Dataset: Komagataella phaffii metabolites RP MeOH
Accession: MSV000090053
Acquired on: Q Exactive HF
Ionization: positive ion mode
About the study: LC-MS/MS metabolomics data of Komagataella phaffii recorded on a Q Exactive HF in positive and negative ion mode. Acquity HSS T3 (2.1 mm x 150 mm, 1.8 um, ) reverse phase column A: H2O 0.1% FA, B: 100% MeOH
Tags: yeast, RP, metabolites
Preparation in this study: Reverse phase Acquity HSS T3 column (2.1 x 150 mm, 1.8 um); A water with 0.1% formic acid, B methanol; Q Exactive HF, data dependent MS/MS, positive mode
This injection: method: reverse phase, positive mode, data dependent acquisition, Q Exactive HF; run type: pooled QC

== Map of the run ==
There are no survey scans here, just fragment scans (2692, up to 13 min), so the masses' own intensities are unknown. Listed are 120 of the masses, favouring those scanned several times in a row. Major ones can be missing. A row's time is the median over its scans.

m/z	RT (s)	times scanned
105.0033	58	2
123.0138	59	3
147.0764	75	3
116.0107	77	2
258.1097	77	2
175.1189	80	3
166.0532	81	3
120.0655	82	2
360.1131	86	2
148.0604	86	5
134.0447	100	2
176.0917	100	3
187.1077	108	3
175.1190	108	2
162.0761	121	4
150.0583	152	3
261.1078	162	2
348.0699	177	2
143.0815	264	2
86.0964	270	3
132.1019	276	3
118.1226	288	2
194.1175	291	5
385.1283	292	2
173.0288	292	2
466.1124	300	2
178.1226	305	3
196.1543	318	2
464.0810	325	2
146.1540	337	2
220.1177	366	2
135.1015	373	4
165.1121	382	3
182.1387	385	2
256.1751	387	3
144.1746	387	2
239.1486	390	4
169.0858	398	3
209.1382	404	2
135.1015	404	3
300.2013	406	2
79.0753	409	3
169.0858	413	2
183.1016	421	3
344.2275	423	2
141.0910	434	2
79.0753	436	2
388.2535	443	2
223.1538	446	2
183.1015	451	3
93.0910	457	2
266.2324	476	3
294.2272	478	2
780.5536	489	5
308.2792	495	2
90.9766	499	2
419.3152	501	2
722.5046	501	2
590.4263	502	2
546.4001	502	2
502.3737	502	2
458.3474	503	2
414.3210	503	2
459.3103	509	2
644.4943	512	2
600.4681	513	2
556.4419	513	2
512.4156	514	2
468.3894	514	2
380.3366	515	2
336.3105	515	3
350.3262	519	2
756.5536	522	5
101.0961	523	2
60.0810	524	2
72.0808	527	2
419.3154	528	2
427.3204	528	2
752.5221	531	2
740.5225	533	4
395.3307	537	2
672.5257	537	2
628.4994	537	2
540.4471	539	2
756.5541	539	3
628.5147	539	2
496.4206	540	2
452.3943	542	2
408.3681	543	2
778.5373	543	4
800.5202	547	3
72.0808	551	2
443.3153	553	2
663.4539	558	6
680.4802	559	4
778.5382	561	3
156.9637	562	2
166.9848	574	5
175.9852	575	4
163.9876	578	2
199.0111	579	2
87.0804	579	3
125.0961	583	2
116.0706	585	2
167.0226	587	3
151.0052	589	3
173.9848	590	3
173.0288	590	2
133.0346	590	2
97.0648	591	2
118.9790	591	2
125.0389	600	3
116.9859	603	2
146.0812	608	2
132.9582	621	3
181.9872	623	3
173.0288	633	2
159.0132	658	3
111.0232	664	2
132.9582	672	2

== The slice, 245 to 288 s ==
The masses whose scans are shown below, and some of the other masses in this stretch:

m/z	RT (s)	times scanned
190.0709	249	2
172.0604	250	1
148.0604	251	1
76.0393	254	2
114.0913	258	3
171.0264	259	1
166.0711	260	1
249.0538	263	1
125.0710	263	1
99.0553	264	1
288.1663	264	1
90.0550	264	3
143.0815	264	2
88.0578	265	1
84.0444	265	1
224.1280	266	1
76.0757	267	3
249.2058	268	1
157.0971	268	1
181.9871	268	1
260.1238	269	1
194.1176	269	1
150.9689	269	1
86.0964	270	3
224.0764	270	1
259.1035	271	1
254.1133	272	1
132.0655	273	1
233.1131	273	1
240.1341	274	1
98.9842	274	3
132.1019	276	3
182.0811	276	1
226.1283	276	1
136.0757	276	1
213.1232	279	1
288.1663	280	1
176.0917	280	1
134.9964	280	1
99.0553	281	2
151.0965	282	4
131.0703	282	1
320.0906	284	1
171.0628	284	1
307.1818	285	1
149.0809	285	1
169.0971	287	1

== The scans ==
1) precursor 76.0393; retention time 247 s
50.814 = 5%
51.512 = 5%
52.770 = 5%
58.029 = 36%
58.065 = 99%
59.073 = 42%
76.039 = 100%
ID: Ion C2H6NO2+, likely [M+H]+ of C2H5NO2; structure open.

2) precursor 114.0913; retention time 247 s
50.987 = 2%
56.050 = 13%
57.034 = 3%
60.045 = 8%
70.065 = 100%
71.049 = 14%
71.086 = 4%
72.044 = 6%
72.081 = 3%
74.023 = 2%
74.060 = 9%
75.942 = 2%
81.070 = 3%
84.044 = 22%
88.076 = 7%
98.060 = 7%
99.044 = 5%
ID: Ion C6H12NO+, likely [M+H]+ of C6H11NO; structure open. Confidence 0.82.
Peak formulas, by exact mass:
  98.060 = C5H8NO+ (CH4 lost)
  88.076 = C4H10NO+ (C2H2 lost)
  84.044 = C4H6NO+ (C2H6 lost)
  74.060 = C3H8NO+ (C3H4 lost)
  72.044 = C3H6NO+ (C3H6 lost)
  71.049 = C4H7O+ (C2H5N lost)
  70.065 = C4H8N+ (C2H4O lost)
  60.045 = C2H6NO+ (C4H6 lost)
  56.050 = C3H6N+ (C3H6O lost)

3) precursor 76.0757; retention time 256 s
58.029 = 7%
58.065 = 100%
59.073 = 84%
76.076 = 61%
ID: [M+H]+ of C3H9NO; probably Trimethylamine N-oxide, C[N+](C)(C)[O-] or a near isomer. Confidence 0.70. Likely class: Organonitrogen compounds.
Structure candidates for C3H9NO [M+H]+, most likely first:
  Trimethylamine N-oxide, C[N+](C)(C)[O-]: 0.26
  not listed: 0.74
Peak formulas, by exact mass:
  76.076 = precursor
  58.065 = C3H8N+ (H2O lost)

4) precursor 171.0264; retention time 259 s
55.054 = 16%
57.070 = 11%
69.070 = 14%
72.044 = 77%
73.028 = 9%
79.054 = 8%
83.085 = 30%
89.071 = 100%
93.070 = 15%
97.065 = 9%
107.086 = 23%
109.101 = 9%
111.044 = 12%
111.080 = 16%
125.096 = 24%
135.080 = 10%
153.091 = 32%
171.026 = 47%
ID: Tentative composition C5H8NaO5+. Some main peaks are unassigned, so the spectrum may be mixed.

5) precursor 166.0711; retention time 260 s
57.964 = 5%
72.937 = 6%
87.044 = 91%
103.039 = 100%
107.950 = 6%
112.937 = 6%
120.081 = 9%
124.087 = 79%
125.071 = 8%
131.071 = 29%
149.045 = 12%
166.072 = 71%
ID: Tentative composition C5H12NO5+. Confidence 0.66.
Peak formulas, by exact mass:
  166.072 = precursor
  149.045 = C5H9O5+ (NH3 lost)
  103.039 = C4H7O3+ (CH5NO2 lost)
  87.044 = C4H7O2+ (CH5NO3 lost)

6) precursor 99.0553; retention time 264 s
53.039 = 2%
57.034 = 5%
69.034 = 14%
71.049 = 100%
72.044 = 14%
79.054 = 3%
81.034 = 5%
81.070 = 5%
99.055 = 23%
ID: Ion C4H7N2O+, likely [M+H]+ of C4H6N2O; structure open.

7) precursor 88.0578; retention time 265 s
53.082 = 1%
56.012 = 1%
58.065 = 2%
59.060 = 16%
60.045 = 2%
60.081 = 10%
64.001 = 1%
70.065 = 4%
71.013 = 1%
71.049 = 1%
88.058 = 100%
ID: No confident match or formula.

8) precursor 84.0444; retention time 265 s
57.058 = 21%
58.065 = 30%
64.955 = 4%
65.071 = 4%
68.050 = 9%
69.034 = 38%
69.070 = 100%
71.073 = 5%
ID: The ion is C4H6NO+. Possibly formed in the source. Some main peaks are unassigned, so the spectrum may be mixed.

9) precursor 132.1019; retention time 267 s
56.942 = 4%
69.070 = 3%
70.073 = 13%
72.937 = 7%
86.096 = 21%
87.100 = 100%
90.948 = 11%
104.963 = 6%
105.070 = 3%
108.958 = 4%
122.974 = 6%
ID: The ion is C6H14NO2+. Some main peaks are unassigned, so the spectrum may be mixed.

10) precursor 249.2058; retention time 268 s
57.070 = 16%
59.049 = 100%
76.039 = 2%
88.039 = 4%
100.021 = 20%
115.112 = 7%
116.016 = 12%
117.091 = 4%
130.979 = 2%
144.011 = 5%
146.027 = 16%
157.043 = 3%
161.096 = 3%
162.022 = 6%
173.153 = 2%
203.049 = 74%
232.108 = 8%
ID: Ion C13H29O4+, likely [M+H]+ of C13H28O4; structure open.

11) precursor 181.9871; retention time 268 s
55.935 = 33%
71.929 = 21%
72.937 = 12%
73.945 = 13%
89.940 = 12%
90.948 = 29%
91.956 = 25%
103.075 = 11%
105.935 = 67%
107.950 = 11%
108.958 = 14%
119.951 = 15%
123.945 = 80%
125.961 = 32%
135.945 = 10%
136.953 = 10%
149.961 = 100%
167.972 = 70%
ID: Likely inorganic or metal-containing ion. Confidence 0.80.

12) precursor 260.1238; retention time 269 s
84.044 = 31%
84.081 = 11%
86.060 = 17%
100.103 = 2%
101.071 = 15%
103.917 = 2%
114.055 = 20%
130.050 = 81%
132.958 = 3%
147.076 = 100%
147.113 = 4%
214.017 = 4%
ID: [M+H]+ of C10H17N3O5; probably CC(=O)NC(C)C(=O)NC(CCC(N)=O)C(=O)O or a near isomer. Confidence 0.70. Likely class: Carboxylic acids and derivatives.
Peak formulas, by exact mass:
  147.076 = C5H11N2O3+ (C5H7NO2 lost)
  130.050 = C5H8NO3+ (C5H10N2O2 lost)
  114.055 = C5H8NO2+ (C5H10N2O3 lost)
  101.071 = C4H9N2O+ (C6H9NO4 lost)
  86.060 = C4H8NO+ (C6H10N2O4 lost)
  84.081 = C5H10N+ (C5H8N2O5 lost)
  84.044 = C4H6NO+ (C6H12N2O4 lost)

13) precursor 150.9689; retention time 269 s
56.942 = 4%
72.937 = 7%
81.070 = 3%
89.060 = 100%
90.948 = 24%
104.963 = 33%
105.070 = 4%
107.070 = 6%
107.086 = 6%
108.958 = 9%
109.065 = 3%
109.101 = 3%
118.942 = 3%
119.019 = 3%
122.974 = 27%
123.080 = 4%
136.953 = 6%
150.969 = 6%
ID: Probably not a sample metabolite as such: iron adduct ion, FeC2H7O4+. Confidence 0.96.

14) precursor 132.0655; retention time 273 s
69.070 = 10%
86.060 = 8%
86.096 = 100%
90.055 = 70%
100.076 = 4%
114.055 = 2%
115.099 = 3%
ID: Ion C5H10NO3+, likely [M+H]+ of C5H9NO3; structure open. Some main peaks are unassigned, so the spectrum may be mixed.

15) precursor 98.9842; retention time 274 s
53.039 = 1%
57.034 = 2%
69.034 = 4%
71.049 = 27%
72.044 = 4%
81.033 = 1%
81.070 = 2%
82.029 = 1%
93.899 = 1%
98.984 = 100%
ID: Unassigned.

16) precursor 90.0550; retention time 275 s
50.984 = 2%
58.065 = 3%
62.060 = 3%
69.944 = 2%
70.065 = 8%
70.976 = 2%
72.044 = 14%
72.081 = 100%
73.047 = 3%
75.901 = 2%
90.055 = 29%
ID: The ion is C3H8NO2+.

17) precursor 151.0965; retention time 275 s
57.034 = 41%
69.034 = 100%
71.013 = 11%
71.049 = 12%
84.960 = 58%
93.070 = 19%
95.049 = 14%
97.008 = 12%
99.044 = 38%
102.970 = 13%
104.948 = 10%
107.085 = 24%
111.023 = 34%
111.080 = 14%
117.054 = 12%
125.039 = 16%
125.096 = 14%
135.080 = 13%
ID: Ion C6H15O4+, likely [M+H]+ of C6H14O4; structure open. Some main peaks are unassigned, so the spectrum may be mixed.

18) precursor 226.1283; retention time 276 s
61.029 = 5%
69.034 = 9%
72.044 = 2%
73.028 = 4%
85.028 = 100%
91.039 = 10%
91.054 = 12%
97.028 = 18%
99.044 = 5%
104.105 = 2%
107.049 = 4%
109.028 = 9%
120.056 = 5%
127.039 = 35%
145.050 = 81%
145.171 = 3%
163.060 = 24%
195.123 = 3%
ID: [M+NH4]+ of C8H16O6; a weak lead is Eleutheroside C, CCOC1OC(CO)C(O)C(O)C1O or something close to it. Confidence 0.62. Likely class: Organooxygen compounds.
Peak formulas, by exact mass:
  163.060 = C6H11O5+
  145.050 = C6H9O4+
  127.039 = C6H7O3+
  109.028 = C6H5O2+
  99.044 = C5H7O2+
  97.028 = C5H5O2+
  91.054 = C7H7+
  91.039 = C3H7O3+ (C5H13NO3 lost)
  85.028 = C4H5O2+
  73.028 = C3H5O2+
  69.034 = C4H5O+
  61.029 = C2H5O2+ (C6H15NO4 lost)

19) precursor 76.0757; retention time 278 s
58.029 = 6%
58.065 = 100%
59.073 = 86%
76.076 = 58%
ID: [M+H]+ of C3H9NO; best candidate, uncertain: Trimethylamine N-oxide, C[N+](C)(C)[O-]. Confidence 0.53. Likely class: Organonitrogen compounds.
Structure candidates for C3H9NO [M+H]+, most likely first:
  Trimethylamine N-oxide, C[N+](C)(C)[O-]: 0.53
  not listed: 0.47
Peak formulas, by exact mass:
  76.076 = precursor
  58.065 = C3H8N+ (H2O lost)

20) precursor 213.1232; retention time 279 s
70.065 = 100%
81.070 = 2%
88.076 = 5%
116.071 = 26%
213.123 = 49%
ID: [M+H]+ of C10H16N2O3; a weak lead is Pro-Pro, O=C(O)C1CCCN1C(=O)C1CCCN1 or something close to it. Confidence 0.57. Likely class: Carboxylic acids and derivatives.
Peak formulas, by exact mass:
  213.123 = precursor
  116.071 = C5H10NO2+ (C5H7NO lost)
  88.076 = C4H10NO+ (C6H7NO2 lost)
  70.065 = C4H8N+ (C6H9NO3 lost)

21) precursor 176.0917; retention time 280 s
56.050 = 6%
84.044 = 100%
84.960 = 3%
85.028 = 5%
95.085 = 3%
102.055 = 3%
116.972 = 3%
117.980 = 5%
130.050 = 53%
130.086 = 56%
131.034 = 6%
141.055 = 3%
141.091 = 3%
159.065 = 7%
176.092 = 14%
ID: [M+H]+ of C7H13NO4, probably Poly(gamma-ethyl L-glutamate), CCOC(=O)CCC(N)C(=O)O. Confidence 0.77. Likely class: Carboxylic acids and derivatives.
Structure candidates for C7H13NO4 [M+H]+, most likely first:
  Poly(gamma-ethyl L-glutamate), CCOC(=O)CCC(N)C(=O)O: 0.77
  not listed: 0.23
Peak formulas, by exact mass:
  176.092 = precursor
  159.065 = C7H11O4+ (NH3 lost)
  131.034 = C5H7O4+ (C2H7N lost)
  130.086 = C6H12NO2+ (CH2O2 lost)
  130.050 = C5H8NO3+ (C2H6O lost)
  85.028 = C4H5O2+ (C3H9NO2 lost)
  84.044 = C4H6NO+ (C3H8O3 lost)
  56.050 = C3H6N+ (C4H8O4 lost)

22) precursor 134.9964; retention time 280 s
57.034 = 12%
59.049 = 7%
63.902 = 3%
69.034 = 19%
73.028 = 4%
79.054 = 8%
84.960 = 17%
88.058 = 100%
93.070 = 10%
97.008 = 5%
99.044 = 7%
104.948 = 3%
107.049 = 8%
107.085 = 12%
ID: Unassigned.

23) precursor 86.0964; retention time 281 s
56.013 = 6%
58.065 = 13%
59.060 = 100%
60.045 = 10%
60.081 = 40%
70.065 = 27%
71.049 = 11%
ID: The ion is C5H12N+. Possibly formed in the source. Some main peaks are unassigned, so the spectrum may be mixed.

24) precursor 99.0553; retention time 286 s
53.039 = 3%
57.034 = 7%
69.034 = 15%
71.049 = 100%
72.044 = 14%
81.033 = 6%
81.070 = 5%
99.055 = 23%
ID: Ion C4H7N2O+, likely [M+H]+ of C4H6N2O; structure open.

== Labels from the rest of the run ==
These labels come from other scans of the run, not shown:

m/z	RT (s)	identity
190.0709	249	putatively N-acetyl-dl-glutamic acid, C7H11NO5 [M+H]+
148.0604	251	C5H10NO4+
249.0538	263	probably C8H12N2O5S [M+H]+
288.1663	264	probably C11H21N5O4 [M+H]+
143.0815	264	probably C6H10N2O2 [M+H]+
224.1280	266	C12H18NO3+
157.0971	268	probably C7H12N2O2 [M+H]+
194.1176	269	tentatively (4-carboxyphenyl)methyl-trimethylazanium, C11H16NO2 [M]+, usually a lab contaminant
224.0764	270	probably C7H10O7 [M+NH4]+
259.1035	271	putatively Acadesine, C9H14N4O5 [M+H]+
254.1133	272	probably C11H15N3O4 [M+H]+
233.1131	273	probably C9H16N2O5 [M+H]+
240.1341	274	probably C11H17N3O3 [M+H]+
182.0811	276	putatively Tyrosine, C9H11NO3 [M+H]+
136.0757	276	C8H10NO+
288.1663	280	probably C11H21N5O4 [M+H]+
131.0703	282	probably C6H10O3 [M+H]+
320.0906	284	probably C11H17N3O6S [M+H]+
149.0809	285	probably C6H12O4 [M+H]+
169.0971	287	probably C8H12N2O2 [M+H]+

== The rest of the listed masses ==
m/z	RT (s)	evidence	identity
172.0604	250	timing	probably [M+H-H2O]+ of the molecule that gives 190.0709 (putatively N-acetyl-dl-glutamic acid)
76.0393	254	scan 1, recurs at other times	probably C2H5NO2 [M+H]+ (perhaps background, or a peak's tail)
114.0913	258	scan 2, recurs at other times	probably C6H11NO [M+H]+ (perhaps background, or a peak's tail)
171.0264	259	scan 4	tentatively C5H8NaO5+ (the spectrum may be mixed)
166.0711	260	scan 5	tentatively C5H12NO5+
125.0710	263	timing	probably [M+H-H2O]+ of the molecule that gives 143.0815 (C6H10N2O2)
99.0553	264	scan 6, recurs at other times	probably C4H6N2O [M+H]+ (perhaps background, or a peak's tail)
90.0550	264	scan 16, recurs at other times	probably C3H8NO2+ (perhaps background, or a peak's tail)
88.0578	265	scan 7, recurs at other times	no label (perhaps background, or a peak's tail)
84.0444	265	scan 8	probably C4H6NO+ (the spectrum may be mixed)
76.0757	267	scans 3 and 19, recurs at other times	likely Trimethylamine N-oxide or an isomer, C3H9NO [M+H]+ (perhaps background, or a peak's tail)
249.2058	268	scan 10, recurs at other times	probably C13H28O4 [M+H]+ (perhaps background, or a peak's tail)
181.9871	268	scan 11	probably an inorganic or metal-containing ion
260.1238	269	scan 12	likely CC(=O)NC(C)C(=O)NC(CCC(N)=O)C(=O)O or an isomer, C10H17N3O5 [M+H]+
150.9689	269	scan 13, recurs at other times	probably an iron adduct ion (perhaps background, or a peak's tail)
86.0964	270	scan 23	probably C5H12N+ (the spectrum may be mixed)
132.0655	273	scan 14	probably C5H9NO3 [M+H]+ (the spectrum may be mixed)
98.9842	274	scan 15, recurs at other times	no label (perhaps background, or a peak's tail)
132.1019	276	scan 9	probably C6H14NO2+ (the spectrum may be mixed)
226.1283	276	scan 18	tentatively Eleutheroside C or an isomer, C8H16O6 [M+NH4]+
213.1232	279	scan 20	tentatively Pro-Pro or an isomer, C10H16N2O3 [M+H]+
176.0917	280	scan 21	likely Poly(gamma-ethyl L-glutamate), C7H13NO4 [M+H]+
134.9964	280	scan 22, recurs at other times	no label (perhaps background, or a peak's tail)
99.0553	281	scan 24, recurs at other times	probably C4H6N2O [M+H]+ (perhaps background, or a peak's tail)
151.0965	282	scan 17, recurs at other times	probably C6H14O4 [M+H]+ (the spectrum may be mixed) (perhaps background, or a peak's tail)
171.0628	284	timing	probably [M+Na]+ of the molecule that gives 149.0809 (C6H12O4)
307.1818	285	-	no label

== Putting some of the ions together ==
- At 249 s, 2 masses probably come from one molecule, putatively N-acetyl-dl-glutamic acid (C7H11NO5): 190.0709 [M+H]+ and 172.0604 [M+H-H2O]+.
- At 264 s, 2 masses probably come from one molecule, C6H10N2O2: 143.0815 [M+H]+ and 125.0710 [M+H-H2O]+.
- At 285 s, 2 masses probably come from one molecule, C6H12O4: 149.0809 [M+H]+ and 171.0628 [M+Na]+.